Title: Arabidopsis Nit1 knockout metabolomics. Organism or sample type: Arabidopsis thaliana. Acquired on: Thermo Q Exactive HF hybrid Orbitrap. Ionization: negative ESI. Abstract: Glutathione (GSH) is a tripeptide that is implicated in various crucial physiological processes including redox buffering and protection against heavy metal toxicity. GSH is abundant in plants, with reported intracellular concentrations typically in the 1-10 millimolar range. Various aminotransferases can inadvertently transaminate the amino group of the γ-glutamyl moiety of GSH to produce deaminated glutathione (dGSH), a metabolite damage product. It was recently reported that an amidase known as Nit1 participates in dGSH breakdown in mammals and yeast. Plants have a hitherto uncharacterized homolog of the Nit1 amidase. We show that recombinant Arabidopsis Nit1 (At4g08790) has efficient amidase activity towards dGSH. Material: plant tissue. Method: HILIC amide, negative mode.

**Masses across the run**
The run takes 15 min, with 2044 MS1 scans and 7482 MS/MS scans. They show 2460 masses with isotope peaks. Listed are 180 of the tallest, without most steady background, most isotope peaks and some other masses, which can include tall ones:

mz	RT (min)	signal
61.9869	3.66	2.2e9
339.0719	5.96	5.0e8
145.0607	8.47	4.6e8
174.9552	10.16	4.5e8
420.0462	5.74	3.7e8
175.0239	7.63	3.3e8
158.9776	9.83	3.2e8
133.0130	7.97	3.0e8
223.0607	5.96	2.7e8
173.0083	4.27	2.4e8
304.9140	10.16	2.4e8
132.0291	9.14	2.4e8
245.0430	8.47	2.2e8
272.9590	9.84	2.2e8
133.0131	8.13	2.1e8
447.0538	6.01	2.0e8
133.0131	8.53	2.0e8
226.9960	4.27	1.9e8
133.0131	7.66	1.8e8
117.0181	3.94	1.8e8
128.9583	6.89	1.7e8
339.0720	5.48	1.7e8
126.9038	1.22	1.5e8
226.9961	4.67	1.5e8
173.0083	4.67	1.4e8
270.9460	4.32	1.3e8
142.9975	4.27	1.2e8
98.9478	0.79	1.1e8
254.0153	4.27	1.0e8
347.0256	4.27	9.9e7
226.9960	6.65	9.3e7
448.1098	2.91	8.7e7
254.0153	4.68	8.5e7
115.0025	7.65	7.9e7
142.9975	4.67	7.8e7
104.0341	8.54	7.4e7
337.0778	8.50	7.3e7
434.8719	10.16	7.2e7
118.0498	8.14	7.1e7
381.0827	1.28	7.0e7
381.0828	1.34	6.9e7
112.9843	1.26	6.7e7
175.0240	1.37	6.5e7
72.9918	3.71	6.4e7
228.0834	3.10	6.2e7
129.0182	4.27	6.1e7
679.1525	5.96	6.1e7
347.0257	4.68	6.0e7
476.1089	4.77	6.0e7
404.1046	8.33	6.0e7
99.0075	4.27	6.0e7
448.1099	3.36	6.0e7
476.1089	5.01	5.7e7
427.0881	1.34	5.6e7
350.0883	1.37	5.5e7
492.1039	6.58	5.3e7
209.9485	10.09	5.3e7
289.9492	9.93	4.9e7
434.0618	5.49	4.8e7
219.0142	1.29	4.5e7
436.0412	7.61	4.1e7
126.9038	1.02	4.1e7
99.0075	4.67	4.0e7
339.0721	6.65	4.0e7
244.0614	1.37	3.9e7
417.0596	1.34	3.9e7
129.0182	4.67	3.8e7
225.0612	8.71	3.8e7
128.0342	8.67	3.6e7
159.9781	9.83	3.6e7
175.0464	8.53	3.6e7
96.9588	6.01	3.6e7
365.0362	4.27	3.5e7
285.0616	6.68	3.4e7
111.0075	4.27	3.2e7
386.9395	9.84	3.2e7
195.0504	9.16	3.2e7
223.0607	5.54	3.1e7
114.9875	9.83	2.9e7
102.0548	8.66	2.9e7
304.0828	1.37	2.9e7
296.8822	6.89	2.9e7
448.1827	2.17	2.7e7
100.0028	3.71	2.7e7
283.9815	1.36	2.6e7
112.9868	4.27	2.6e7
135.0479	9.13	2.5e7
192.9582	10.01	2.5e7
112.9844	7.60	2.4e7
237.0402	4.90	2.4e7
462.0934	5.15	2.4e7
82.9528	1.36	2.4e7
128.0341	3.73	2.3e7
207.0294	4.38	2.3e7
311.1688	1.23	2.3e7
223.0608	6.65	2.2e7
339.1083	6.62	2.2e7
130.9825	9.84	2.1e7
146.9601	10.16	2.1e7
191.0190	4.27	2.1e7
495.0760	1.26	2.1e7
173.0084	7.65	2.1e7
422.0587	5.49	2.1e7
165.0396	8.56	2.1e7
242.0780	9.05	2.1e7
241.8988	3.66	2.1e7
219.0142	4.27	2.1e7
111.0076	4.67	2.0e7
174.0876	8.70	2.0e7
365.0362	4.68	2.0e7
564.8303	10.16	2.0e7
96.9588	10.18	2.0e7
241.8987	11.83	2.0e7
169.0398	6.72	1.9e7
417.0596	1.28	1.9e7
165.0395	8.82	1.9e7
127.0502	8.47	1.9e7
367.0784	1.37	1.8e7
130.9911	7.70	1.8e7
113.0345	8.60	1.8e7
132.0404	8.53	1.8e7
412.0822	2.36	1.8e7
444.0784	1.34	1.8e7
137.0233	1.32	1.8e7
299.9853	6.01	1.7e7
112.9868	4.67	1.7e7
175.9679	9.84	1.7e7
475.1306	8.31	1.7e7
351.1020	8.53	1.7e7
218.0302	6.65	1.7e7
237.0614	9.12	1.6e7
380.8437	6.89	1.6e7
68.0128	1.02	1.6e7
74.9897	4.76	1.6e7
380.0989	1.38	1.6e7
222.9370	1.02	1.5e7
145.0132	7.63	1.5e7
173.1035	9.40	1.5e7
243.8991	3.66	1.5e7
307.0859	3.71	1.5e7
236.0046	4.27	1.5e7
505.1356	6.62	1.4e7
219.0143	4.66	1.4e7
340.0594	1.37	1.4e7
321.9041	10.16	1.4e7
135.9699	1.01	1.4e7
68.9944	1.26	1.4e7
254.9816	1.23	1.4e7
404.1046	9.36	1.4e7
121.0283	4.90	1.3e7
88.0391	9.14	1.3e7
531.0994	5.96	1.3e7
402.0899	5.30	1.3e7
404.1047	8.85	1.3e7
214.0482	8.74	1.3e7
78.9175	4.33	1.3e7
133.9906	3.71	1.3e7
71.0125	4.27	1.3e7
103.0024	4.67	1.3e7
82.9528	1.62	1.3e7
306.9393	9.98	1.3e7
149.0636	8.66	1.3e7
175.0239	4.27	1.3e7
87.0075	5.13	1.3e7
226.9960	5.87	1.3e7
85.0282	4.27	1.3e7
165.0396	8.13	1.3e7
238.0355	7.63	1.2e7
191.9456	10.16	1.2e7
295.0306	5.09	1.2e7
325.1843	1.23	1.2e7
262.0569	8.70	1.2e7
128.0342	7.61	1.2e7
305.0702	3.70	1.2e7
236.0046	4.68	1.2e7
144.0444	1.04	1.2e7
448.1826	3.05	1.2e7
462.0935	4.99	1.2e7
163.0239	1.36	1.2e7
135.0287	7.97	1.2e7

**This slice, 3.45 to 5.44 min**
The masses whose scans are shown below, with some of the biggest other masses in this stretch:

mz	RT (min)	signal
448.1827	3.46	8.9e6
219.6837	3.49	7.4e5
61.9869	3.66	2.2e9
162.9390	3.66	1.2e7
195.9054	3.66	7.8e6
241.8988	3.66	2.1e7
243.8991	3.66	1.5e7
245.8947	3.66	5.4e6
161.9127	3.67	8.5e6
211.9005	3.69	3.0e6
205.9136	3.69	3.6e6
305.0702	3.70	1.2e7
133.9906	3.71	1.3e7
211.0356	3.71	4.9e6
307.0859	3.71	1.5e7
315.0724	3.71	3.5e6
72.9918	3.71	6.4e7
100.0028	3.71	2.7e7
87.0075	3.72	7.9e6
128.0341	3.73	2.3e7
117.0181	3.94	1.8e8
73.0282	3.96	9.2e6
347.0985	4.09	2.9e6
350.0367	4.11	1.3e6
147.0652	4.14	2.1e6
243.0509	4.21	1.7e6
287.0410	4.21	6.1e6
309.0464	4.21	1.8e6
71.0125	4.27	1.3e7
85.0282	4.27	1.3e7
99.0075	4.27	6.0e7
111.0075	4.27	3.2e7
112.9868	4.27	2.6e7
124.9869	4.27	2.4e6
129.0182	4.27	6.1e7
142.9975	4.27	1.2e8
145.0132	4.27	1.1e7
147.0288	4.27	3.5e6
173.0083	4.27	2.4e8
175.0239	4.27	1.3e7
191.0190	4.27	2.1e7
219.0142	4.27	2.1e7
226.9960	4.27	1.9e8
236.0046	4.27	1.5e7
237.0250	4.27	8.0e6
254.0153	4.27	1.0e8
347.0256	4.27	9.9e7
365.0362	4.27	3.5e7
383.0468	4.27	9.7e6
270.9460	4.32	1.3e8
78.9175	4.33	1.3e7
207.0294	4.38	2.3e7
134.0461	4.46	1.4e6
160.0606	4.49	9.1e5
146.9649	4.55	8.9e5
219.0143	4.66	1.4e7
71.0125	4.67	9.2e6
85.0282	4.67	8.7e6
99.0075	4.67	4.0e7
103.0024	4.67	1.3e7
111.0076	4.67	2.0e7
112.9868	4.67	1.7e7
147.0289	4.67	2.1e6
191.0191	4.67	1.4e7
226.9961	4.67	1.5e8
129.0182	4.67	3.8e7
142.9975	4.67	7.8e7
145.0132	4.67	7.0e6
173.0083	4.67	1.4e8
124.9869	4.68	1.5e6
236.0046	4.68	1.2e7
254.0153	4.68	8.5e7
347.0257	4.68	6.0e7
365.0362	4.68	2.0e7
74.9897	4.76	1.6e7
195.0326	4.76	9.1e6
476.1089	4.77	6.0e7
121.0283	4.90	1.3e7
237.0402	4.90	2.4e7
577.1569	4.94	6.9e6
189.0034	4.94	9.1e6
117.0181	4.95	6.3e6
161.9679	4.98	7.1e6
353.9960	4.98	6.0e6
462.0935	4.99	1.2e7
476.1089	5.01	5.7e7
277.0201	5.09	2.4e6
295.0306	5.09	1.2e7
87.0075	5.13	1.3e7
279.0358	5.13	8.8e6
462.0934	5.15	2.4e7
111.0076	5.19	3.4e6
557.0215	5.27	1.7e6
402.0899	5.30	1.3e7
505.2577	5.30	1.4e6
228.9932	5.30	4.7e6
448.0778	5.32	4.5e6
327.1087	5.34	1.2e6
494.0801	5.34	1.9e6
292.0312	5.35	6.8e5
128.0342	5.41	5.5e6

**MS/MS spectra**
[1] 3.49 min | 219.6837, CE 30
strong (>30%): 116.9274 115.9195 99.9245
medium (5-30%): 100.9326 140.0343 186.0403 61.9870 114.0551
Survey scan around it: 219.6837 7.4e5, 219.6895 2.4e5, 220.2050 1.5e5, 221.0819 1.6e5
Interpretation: Reads as inorganic or metal-containing ion.

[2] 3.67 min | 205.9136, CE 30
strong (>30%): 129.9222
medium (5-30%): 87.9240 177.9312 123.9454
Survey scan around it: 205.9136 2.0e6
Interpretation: Reads as inorganic or metal-containing ion.

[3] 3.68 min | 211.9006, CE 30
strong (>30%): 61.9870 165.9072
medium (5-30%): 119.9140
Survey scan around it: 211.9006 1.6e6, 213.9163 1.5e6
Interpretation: Reads as inorganic or metal-containing ion.

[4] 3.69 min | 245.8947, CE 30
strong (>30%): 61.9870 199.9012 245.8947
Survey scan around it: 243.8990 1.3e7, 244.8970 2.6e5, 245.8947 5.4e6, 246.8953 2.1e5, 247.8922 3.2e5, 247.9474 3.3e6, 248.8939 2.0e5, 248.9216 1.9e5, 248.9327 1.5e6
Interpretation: Reads as inorganic or metal-containing ion. A better scan would help confirm this.

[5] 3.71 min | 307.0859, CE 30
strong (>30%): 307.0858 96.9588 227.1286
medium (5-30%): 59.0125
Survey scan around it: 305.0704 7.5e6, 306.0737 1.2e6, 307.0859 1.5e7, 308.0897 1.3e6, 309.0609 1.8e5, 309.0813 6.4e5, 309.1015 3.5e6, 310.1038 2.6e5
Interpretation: Neutral losses: SO3 to 227.1286. By mass alone: 59.0125 C2H3O2-. No confident formula. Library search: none.

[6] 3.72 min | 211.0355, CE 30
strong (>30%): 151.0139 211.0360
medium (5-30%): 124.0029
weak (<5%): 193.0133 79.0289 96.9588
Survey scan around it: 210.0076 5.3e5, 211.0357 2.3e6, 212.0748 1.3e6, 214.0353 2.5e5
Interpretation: Composition C8H7N2O5-; not identified further.
Peak assignments:
  79.0289 = C4H3N2-
  211.0360 = C8H7N2O5- precursor

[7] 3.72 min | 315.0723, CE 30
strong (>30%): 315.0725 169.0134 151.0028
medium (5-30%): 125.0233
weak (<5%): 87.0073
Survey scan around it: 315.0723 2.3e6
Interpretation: Neutral losses: C6H10O4 to 169.0134. Ranked ion formulas (unconfirmed): C13H15O9- 0.87; C14H11N4O5- 0.09. If right, neutral C13H16O9, [M-H]-. Under C13H15O9-: assigned ions: 169.0134 C7H5O5-, 125.0233 C6H5O3-, 87.0073 C3H3O3-. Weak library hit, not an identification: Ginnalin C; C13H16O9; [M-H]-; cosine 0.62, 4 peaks.

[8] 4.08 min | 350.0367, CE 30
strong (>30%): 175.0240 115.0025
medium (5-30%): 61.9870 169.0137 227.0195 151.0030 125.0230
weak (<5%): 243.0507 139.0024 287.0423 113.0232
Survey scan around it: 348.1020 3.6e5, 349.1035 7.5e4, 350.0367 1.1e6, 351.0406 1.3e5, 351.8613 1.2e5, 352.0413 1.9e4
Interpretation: By mass alone: 115.0025 C4H3O4-. Ranked ion formulas (unconfirmed): C12H16NO7S2- 0.23; C15H12NO7S- 0.18. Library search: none.

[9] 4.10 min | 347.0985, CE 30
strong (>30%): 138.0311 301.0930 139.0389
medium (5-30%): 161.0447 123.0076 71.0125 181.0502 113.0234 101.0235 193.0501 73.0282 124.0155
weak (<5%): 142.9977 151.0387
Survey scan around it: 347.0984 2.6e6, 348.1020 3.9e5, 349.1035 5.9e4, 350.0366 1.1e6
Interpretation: Composition C14H19O10-; not identified further. Class: Organooxygen compounds.
Peak assignments:
  71.0125 = C3H3O2-
  73.0282 = C3H5O2-
  101.0235 = C4H5O3-
  113.0234 = C5H5O3-
  138.0311 = C7H6O3-•
  139.0389 = C7H7O3-
  161.0447 = C6H9O5-
  181.0502 = C9H9O4-
  193.0501 = C10H9O4-

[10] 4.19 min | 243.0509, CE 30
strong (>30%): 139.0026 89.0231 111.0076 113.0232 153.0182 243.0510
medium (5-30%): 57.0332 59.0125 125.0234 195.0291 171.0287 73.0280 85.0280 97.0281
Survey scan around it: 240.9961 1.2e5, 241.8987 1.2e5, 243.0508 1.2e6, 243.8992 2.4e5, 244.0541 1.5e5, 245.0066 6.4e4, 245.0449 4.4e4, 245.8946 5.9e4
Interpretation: Likely formula C10H12O7 ([M-H]-, ion C10H11O7-).
Peak assignments:
  57.0332 = C3H5O-
  59.0125 = C2H3O2-
  73.0280 = C3H5O2-
  85.0280 = C4H5O2-
  89.0231 = C3H5O3-
  97.0281 = C5H5O2-
  111.0076 = C5H3O3-
  113.0232 = C5H5O3-
  125.0234 = C6H5O3-
  153.0182 = C7H5O4- (C3H6O3 lost)
  171.0287 = C7H7O5- (C3H4O2 lost)
  195.0291 = C9H7O5- (CH4O2 lost)
  243.0510 = C10H11O7- precursor

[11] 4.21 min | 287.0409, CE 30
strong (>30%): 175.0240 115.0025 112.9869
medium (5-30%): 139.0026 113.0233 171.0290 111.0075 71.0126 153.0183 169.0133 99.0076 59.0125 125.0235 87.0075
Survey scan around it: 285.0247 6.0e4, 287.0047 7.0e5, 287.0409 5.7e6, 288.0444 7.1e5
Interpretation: Ion formula probably C11H11O9-.
Peak assignments:
  59.0125 = C2H3O2-
  71.0126 = C3H3O2-
  87.0075 = C3H3O3-
  99.0076 = C4H3O3-
  111.0075 = C5H3O3-
  112.9869 = C4HO4-
  113.0233 = C5H5O3-
  115.0025 = C4H3O4-
  125.0235 = C6H5O3-
  153.0183 = C7H5O4-
  169.0133 = C7H5O5-
  171.0290 = C7H7O5-
  175.0240 = C6H7O6-

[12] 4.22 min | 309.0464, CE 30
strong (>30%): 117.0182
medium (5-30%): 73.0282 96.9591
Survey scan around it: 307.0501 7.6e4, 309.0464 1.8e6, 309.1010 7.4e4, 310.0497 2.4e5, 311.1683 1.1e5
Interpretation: Likely formula C10H14O11 ([M-H]-, ion C10H13O11-).
Peak assignments:
  73.0282 = C3H5O2-
  117.0182 = C4H5O4-

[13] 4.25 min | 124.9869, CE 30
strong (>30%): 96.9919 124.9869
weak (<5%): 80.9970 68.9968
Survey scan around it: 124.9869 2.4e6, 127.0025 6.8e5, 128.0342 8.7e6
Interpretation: Likely formula C5H2O4 ([M-H]-, ion C5HO4-).
Peak assignments:
  68.9968 = C3HO2- (C2O2 lost)
  80.9970 = C4HO2- (CO2 lost)
  96.9919 = C4HO3- (CO lost)
  124.9869 = C5HO4- precursor
Possible structures for C5H2O4 [M-H]- (probability):
  4,5-dioxofuran-3-carbaldehyde, O=CC1=COC(=O)C1=O: 0.16
  not listed: 0.84

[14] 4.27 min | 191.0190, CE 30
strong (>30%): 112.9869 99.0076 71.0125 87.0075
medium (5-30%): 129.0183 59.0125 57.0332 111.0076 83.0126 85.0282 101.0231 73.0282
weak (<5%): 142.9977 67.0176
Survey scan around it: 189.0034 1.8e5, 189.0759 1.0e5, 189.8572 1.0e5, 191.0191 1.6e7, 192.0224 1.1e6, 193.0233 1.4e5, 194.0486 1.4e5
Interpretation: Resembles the [M-H]- spectrum of Glucono-1,5-lactone (O=C1OC(CO)C(O)C(O)C1O, m/z 177.0405); the precursor differs by +O -H2. That gives C6H8O7 ([M-H]-). The formula is firmer than the structure.
Peak assignments:
  57.0332 = C3H5O-
  59.0125 = C2H3O2-
  71.0125 = C3H3O2-
  83.0126 = C4H3O2-
  85.0282 = C4H5O2-
  87.0075 = C3H3O3-
  99.0076 = C4H3O3- (C2H4O4 lost)
  101.0231 = C4H5O3- (C2H2O4 lost)
  111.0076 = C5H3O3- (CH4O4 lost)
  112.9869 = C4HO4- (C2H6O3 lost)
  129.0183 = C5H5O4- (CH2O3 lost)
  142.9977 = C5H3O5- (CH4O2 lost)

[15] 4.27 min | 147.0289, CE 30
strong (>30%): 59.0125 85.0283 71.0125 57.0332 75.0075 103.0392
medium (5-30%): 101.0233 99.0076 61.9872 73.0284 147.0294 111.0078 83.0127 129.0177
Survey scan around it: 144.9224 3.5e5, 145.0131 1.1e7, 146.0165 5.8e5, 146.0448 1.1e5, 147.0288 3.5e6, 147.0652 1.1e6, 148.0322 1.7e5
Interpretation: Composition C5H7O5-; not identified further.
Peak assignments:
  57.0332 = C3H5O- (C2H2O4 lost)
  59.0125 = C2H3O2- (C3H4O3 lost)
  71.0125 = C3H3O2- (C2H4O3 lost)
  73.0284 = C3H5O2- (C2H2O3 lost)
  75.0075 = C2H3O3- (C3H4O2 lost)
  83.0127 = C4H3O2- (CH2O2 + H2O lost)
  85.0283 = C4H5O2- (CH2O3 lost)
  99.0076 = C4H3O3- (CH4O2 lost)
  101.0233 = C4H5O3- (CH2O2 lost)
  103.0392 = C4H7O3- (CO2 lost)
  111.0078 = C5H3O3- (2 H2O lost)
  129.0177 = C5H5O4- (H2O lost)
  147.0294 = C5H7O5- precursor

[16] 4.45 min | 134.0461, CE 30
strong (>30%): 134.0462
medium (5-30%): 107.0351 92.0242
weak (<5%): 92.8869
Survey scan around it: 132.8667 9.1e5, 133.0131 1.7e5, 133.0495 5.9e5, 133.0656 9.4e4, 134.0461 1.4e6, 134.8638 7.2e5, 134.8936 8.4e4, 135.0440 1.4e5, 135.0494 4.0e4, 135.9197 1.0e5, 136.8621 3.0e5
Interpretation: Likely formula C5H5N5 ([M-H]-, ion C5H4N5-).
Peak assignments:
  92.0242 = C4H2N3- (CH2N2 lost)
  107.0351 = C4H3N4- (HCN lost)
  134.0462 = C5H4N5- precursor
Possible structures for C5H5N5 [M-H]- (probability):
  Adenine, Nc1nc[nH]c2ncnc1-2: 0.30
  1H-Pyrazolo[3,4-d]pyrimidin-4-amine, Nc1ncnc2[nH]ncc12: 0.06
  not listed: 0.64

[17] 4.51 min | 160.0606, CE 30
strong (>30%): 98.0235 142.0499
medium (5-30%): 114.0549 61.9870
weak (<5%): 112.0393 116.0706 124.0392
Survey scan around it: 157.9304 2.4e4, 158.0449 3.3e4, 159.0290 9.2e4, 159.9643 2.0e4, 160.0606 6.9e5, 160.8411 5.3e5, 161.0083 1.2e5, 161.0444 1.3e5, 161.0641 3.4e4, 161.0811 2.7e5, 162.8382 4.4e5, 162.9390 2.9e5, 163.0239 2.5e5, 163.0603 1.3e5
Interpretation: Ion formula probably C6H10NO4-.
Peak assignments:
  98.0235 = C4H4NO2- (C2H6O2 lost)
  112.0393 = C5H6NO2- (CH4O2 lost)
  114.0549 = C5H8NO2- (CH2O2 lost)
  142.0499 = C6H8NO3- (H2O lost)

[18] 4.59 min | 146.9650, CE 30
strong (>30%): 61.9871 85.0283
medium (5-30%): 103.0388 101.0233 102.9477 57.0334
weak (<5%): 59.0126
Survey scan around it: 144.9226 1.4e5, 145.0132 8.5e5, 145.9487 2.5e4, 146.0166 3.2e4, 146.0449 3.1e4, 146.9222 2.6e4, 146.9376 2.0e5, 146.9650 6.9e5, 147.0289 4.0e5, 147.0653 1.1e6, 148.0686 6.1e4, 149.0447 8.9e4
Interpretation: No confident formula. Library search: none. The spectrum may be mixed.

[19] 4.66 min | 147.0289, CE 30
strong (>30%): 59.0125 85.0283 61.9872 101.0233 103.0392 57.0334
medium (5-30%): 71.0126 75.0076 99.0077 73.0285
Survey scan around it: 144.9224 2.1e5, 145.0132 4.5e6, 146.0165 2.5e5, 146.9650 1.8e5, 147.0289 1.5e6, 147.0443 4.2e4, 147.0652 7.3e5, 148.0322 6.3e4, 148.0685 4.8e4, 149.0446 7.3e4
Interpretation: Composition C5H7O5-; not identified further.
Peak assignments:
  57.0334 = C3H5O- (C2H2O4 lost)
  59.0125 = C2H3O2- (C3H4O3 lost)
  71.0126 = C3H3O2- (C2H4O3 lost)
  73.0285 = C3H5O2- (C2H2O3 lost)
  75.0076 = C2H3O3- (C3H4O2 lost)
  85.0283 = C4H5O2- (CH2O3 lost)
  99.0077 = C4H3O3- (CH4O2 lost)
  101.0233 = C4H5O3- (CH2O2 lost)
  103.0392 = C4H7O3- (CO2 lost)

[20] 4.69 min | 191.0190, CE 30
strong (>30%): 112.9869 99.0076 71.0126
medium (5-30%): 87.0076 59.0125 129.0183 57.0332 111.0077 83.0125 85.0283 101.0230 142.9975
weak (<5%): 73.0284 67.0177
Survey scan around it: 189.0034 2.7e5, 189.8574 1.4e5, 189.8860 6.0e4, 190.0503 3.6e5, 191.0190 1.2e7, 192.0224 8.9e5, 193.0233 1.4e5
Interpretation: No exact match. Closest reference: Glucono-1,5-lactone, O=C1OC(CO)C(O)C(O)C1O ([M-H]- 177.0405), shifted by +13.9793 (+O -H2). Ion C6H7O7-, neutral C6H8O7. Suggests CH2 oxidized to a carbonyl. The formula is firmer than the structure.
Peak assignments:
  57.0332 = C3H5O-
  59.0125 = C2H3O2-
  71.0126 = C3H3O2-
  83.0125 = C4H3O2-
  85.0283 = C4H5O2-
  87.0076 = C3H3O3-
  99.0076 = C4H3O3- (C2H4O4 lost)
  101.0230 = C4H5O3- (C2H2O4 lost)
  111.0077 = C5H3O3- (CH4O4 lost)
  112.9869 = C4HO4- (C2H6O3 lost)
  129.0183 = C5H5O4- (CH2O3 lost)
  142.9975 = C5H3O5- (CH4O2 lost)

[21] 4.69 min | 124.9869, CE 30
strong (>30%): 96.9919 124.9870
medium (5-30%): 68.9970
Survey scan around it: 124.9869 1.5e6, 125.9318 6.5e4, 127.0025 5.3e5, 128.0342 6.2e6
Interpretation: Likely formula C5H2O4 ([M-H]-, ion C5HO4-).
Peak assignments:
  68.9970 = C3HO2- (C2O2 lost)
  96.9919 = C4HO3- (CO lost)
  124.9870 = C5HO4- precursor
Possible structures for C5H2O4 [M-H]- (probability):
  4,5-dioxofuran-3-carbaldehyde, O=CC1=COC(=O)C1=O: 0.16
  not listed: 0.84

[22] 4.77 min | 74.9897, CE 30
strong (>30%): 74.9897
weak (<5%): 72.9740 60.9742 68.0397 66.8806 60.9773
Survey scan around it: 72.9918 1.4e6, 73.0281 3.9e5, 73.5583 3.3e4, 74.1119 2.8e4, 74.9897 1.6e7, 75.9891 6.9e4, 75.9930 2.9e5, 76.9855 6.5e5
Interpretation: Reads as inorganic or metal-containing ion.

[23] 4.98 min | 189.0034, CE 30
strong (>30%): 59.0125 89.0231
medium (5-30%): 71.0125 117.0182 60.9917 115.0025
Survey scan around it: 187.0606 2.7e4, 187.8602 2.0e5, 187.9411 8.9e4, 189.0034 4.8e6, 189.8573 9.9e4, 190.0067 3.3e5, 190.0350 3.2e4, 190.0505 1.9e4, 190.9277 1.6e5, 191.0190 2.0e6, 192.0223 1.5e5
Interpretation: Composition C6H5O7-; not identified further. This ion alone may not settle the call.
Peak assignments:
  59.0125 = C2H3O2-
  60.9917 = CHO3-
  71.0125 = C3H3O2-
  89.0231 = C3H5O3- (C3O4 lost)
  115.0025 = C4H3O4- (C2H2O3 lost)
  117.0182 = C4H5O4- (C2O3 lost)

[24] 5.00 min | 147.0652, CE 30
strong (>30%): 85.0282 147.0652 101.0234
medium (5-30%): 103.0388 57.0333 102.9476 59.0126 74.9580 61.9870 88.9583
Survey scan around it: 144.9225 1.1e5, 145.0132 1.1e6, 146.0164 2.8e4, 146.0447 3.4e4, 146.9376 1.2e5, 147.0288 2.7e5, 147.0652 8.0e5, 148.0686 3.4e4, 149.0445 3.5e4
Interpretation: Composition C6H11O4-; not identified further.
Peak assignments:
  57.0333 = C3H5O- (C3H6O3 lost)
  59.0126 = C2H3O2- (C4H8O2 lost)
  85.0282 = C4H5O2- (C2H6O2 lost)
  101.0234 = C4H5O3- (C2H6O lost)
  103.0388 = C4H7O3- (C2H4O lost)
  147.0652 = C6H11O4- precursor

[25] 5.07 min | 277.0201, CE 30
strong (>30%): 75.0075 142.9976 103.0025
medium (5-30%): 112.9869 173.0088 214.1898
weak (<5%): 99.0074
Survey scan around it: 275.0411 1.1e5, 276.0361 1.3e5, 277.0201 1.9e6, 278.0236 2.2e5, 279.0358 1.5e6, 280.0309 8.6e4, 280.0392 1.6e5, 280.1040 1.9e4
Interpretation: Likely formula C9H10O10 ([M-H]-, ion C9H9O10-).
Peak assignments:
  75.0075 = C2H3O3-
  99.0074 = C4H3O3-
  103.0025 = C3H3O4-
  112.9869 = C4HO4-
  142.9976 = C5H3O5-
  173.0088 = C6H5O6-

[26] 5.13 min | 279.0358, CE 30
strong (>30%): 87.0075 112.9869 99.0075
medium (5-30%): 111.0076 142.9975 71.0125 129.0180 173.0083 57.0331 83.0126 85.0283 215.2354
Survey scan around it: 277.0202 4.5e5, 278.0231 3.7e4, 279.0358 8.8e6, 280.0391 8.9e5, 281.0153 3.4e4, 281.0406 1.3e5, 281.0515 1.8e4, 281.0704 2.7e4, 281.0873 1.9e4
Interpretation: Composition C9H11O10-; not identified further. This ion alone may not settle the call.
Peak assignments:
  57.0331 = C3H5O-
  71.0125 = C3H3O2-
  83.0126 = C4H3O2-
  85.0283 = C4H5O2-
  87.0075 = C3H3O3-
  99.0075 = C4H3O3-
  111.0076 = C5H3O3-
  112.9869 = C4HO4-
  129.0180 = C5H5O4-
  142.9975 = C5H3O5-
  173.0083 = C6H5O6-

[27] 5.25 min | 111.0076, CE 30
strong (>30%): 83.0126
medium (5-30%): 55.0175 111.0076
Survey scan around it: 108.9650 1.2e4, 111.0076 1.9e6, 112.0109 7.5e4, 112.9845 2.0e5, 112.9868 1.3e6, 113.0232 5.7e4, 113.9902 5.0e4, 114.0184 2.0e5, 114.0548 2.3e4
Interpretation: Likely formula C5H4O3 ([M-H]-, ion C5H3O3-).
Peak assignments:
  55.0175 = C3H3O- (C2O2 lost)
  83.0126 = C4H3O2- (CO lost)
  111.0076 = C5H3O3- precursor

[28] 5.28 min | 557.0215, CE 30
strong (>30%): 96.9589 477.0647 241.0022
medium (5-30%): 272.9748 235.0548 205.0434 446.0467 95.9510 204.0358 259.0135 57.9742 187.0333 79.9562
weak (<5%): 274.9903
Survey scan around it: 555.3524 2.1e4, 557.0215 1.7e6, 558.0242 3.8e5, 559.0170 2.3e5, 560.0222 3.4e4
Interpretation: Ion formula probably C17H21N2O13S3-.
Peak assignments:
  57.9742 = CNS-
  96.9589 = HO4S-
  187.0333 = C6H7N2O5-
  241.0022 = C9H7NO5S-•
  446.0467 = C17H18O12S-•
Possible structures for C17H22N2O13S3 [M-H]- (probability):
  COn1cc(CC(=NOS(=O)(=O)O)SC2OC(CO)C(O)C(OS(=O)(=O)O)C2O)c2ccccc21 (in silico): 0.15
  not listed: 0.85

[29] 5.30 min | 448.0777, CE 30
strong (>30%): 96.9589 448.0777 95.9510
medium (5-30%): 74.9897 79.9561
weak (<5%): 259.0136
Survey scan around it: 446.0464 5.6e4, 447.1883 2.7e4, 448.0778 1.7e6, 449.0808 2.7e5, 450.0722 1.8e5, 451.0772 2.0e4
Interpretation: Neutral formula C14H27NO9S3 ([M-H]-); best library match Glucolesquerellin, SMILES CSCCCCCCC(=NOS(=O)(=O)O)SC1OC(CO)C(O)C(O)C1O. Compound class: Organic oxygen compounds / Organooxygen compounds.
Peak assignments:
  74.9897 = C2H3OS-
  96.9589 = HO4S- hydrogen sulfate
  448.0777 = C14H26NO9S3- precursor

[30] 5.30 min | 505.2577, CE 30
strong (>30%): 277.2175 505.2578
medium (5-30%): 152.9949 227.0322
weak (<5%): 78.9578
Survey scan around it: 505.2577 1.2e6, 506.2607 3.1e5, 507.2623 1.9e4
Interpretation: [M-H]- of LPG 18:3, C24H43O9P (rule-based lipid annotation).
Peak assignments:
  152.9949 = C3H6O5P-
  505.2578 = C24H42O9P- precursor

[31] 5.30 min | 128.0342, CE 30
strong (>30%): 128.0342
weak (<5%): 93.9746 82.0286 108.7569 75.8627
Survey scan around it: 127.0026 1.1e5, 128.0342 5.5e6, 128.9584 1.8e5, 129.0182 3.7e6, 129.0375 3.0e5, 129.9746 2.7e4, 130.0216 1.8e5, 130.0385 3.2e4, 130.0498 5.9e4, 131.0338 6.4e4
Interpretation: Composition C5H6NO3-; not identified further. A better scan would help confirm this.

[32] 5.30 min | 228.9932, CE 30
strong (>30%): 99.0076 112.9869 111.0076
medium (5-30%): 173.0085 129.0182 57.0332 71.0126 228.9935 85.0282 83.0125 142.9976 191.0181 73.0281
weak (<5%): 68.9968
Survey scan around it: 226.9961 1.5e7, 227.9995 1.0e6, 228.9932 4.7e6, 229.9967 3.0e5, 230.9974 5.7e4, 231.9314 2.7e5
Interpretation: Likely formula C6H9ClO7 ([M-H]-, ion C6H8ClO7-). The selected precursor is its M+2 isotope peak.

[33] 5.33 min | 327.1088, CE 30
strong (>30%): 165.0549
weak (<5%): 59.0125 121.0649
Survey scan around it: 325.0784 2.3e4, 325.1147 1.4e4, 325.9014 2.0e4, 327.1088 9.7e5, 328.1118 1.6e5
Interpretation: Likely formula C15H20O8 ([M-H]-, ion C15H19O8-).
Peak assignments:
  59.0125 = C2H3O2-
  165.0549 = C9H9O3-

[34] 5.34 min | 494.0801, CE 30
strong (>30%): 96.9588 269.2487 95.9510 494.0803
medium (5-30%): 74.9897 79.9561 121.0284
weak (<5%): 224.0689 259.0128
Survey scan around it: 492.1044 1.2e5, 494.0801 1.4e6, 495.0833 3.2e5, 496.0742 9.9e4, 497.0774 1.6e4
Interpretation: Composition C18H24NO11S2-; not identified further.
Peak assignments:
  74.9897 = C2H3OS-
  96.9588 = HO4S-
  121.0284 = C7H5O2-
  494.0803 = C18H24NO11S2- precursor

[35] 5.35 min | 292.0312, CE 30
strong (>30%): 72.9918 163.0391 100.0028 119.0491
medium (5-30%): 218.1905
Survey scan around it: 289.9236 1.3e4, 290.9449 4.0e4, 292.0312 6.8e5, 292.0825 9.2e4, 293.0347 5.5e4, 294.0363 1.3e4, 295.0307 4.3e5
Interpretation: Ranked ion formulas (unconfirmed): C10H14NO5S2- 0.52. If right, neutral C10H15NO5S2, [M-H]-. Under C10H14NO5S2-: peaks explained: 163.0391 C9H7O3-, 119.0491 C8H7O-, 100.0028 C3H2NO3-, 72.9918 C2HO3-. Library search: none.

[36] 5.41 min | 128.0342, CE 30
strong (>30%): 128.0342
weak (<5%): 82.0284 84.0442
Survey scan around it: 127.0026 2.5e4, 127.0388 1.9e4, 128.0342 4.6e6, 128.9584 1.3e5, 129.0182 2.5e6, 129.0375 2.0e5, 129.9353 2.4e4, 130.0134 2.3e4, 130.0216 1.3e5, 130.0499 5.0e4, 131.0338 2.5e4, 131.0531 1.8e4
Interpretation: Composition C5H6NO3-; not identified further. Class: Carboxylic acids and derivatives.
Peak assignments:
  82.0284 = C4H4NO- (CH2O2 lost)
  84.0442 = C4H6NO- (CO2 lost)
  128.0342 = C5H6NO3- precursor

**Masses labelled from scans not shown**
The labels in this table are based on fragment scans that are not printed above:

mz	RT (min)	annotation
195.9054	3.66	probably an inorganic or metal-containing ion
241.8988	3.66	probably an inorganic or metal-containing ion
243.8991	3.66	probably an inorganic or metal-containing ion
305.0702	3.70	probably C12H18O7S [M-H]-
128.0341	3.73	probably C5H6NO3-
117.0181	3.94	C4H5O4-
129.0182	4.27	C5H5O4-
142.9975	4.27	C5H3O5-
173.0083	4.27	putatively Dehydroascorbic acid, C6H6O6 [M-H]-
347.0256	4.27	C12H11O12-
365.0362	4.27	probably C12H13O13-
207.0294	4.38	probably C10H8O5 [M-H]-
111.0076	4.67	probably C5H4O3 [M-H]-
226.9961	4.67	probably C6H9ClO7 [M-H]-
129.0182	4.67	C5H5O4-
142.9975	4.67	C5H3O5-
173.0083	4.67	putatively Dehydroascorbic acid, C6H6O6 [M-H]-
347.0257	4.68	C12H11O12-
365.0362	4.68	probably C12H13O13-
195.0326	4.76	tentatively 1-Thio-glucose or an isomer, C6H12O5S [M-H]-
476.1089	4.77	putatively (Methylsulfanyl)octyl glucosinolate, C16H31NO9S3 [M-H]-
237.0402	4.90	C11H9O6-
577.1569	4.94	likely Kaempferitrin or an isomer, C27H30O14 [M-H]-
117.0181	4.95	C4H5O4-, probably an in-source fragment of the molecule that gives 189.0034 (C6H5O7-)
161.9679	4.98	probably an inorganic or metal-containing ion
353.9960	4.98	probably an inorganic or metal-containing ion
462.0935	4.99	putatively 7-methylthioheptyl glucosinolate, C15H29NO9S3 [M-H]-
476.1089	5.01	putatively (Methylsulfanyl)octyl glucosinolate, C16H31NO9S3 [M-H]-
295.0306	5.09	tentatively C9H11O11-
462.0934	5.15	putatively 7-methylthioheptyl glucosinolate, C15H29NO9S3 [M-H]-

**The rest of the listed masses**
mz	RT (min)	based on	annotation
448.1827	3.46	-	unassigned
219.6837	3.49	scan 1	probably an inorganic or metal-containing ion
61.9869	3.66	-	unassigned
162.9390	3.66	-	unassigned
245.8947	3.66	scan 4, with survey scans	probably an isotope peak of 243.8991
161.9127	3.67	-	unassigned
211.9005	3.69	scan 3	probably an inorganic or metal-containing ion
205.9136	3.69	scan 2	probably an inorganic or metal-containing ion
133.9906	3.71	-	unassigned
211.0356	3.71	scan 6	C8H7N2O5-
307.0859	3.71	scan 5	unassigned
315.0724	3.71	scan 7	unassigned
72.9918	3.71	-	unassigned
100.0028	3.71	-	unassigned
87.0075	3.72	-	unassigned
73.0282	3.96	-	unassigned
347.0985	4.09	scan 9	C14H19O10-
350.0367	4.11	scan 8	unassigned
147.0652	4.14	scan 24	C6H11O4-
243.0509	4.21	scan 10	probably C10H12O7 [M-H]-
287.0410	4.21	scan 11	tentatively C11H11O9-
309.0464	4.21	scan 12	probably C10H14O11 [M-H]-
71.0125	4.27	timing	probably an in-source fragment of the molecule that gives 191.0190 (C6H8O7)
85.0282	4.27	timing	probably an in-source fragment of the molecule that gives 191.0190 (C6H8O7)
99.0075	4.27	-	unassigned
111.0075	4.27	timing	probably an in-source fragment of the molecule that gives 191.0190 (C6H8O7)
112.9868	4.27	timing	probably an in-source fragment of the molecule that gives 191.0190 (C6H8O7)
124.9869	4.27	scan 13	probably C5H2O4 [M-H]-
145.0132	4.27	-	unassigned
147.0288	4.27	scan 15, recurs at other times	C5H7O5- (perhaps background, or a peak's tail)
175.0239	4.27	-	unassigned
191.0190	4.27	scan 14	probably C6H8O7 [M-H]-
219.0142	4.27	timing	probably [M+HCOO]- of the molecule that gives 173.0083 (putatively Dehydroascorbic acid)
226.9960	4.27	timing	probably [M+Cl]- of the molecule that gives 191.0190 (C6H8O7)
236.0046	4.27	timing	probably [M+NO3]- of the molecule that gives 173.0083 (putatively Dehydroascorbic acid)
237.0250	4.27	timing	probably [M+HCOO]- of the molecule that gives 191.0190 (C6H8O7)
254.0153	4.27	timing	probably [M+NO3]- of the molecule that gives 191.0190 (C6H8O7)
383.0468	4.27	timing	probably [2M-H]- of the molecule that gives 191.0190 (C6H8O7)
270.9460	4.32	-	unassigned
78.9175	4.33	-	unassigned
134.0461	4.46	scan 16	probably C5H5N5 [M-H]-
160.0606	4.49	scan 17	tentatively C6H10NO4-
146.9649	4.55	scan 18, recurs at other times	unassigned (perhaps background, or a peak's tail)
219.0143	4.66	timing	probably [M+HCOO]- of the molecule that gives 173.0083 (putatively Dehydroascorbic acid)
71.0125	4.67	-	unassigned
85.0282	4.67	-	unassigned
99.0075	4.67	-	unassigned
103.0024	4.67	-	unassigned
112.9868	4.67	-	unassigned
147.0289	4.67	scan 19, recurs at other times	C5H7O5- (perhaps background, or a peak's tail)
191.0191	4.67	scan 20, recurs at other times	probably C6H8O7 [M-H]- (perhaps background, or a peak's tail)
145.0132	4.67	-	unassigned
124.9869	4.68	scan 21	probably C5H2O4 [M-H]-
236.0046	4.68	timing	probably [M+NO3]- of the molecule that gives 173.0083 (putatively Dehydroascorbic acid)
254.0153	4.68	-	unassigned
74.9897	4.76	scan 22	probably an inorganic or metal-containing ion
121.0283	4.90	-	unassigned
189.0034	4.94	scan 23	probably C6H5O7-
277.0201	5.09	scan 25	probably C9H10O10 [M-H]-
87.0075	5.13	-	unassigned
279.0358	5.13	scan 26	probably C9H11O10-
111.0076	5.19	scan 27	probably C5H4O3 [M-H]-
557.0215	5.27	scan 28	tentatively C17H21N2O13S3-
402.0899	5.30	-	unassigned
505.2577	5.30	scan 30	LPG 18:3, C24H43O9P [M-H]-
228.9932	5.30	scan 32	perhaps an isotope peak of C6H8ClO7-
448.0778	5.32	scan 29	putatively Glucolesquerellin, C14H27NO9S3 [M-H]-
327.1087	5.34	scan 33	probably C15H20O8 [M-H]-
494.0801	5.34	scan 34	C18H24NO11S2-
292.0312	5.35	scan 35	unassigned
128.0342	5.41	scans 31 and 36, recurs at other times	probably C5H6NO3- (perhaps background, or a peak's tail)

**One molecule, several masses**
- At 4.27 min, 3 masses probably come from one molecule, putatively Dehydroascorbic acid (C6H6O6): 173.0083 [M-H]-, 219.0142 [M+HCOO]- and 236.0046 [M+NO3]-.
- At 4.27 min, 9 masses probably come from one molecule, C6H8O7: 191.0190 [M-H]-, 237.0250 [M+HCOO]-, 226.9960 [M+Cl]-, 254.0153 [M+NO3]-, 383.0468 [2M-H]-, 71.0125 fragment, 85.0282 fragment, 111.0075 fragment and 112.9868 fragment.
- At 4.67 min, 3 masses probably come from one molecule, putatively Dehydroascorbic acid (C6H6O6): 173.0083 [M-H]-, 219.0143 [M+HCOO]- and 236.0046 [M+NO3]-.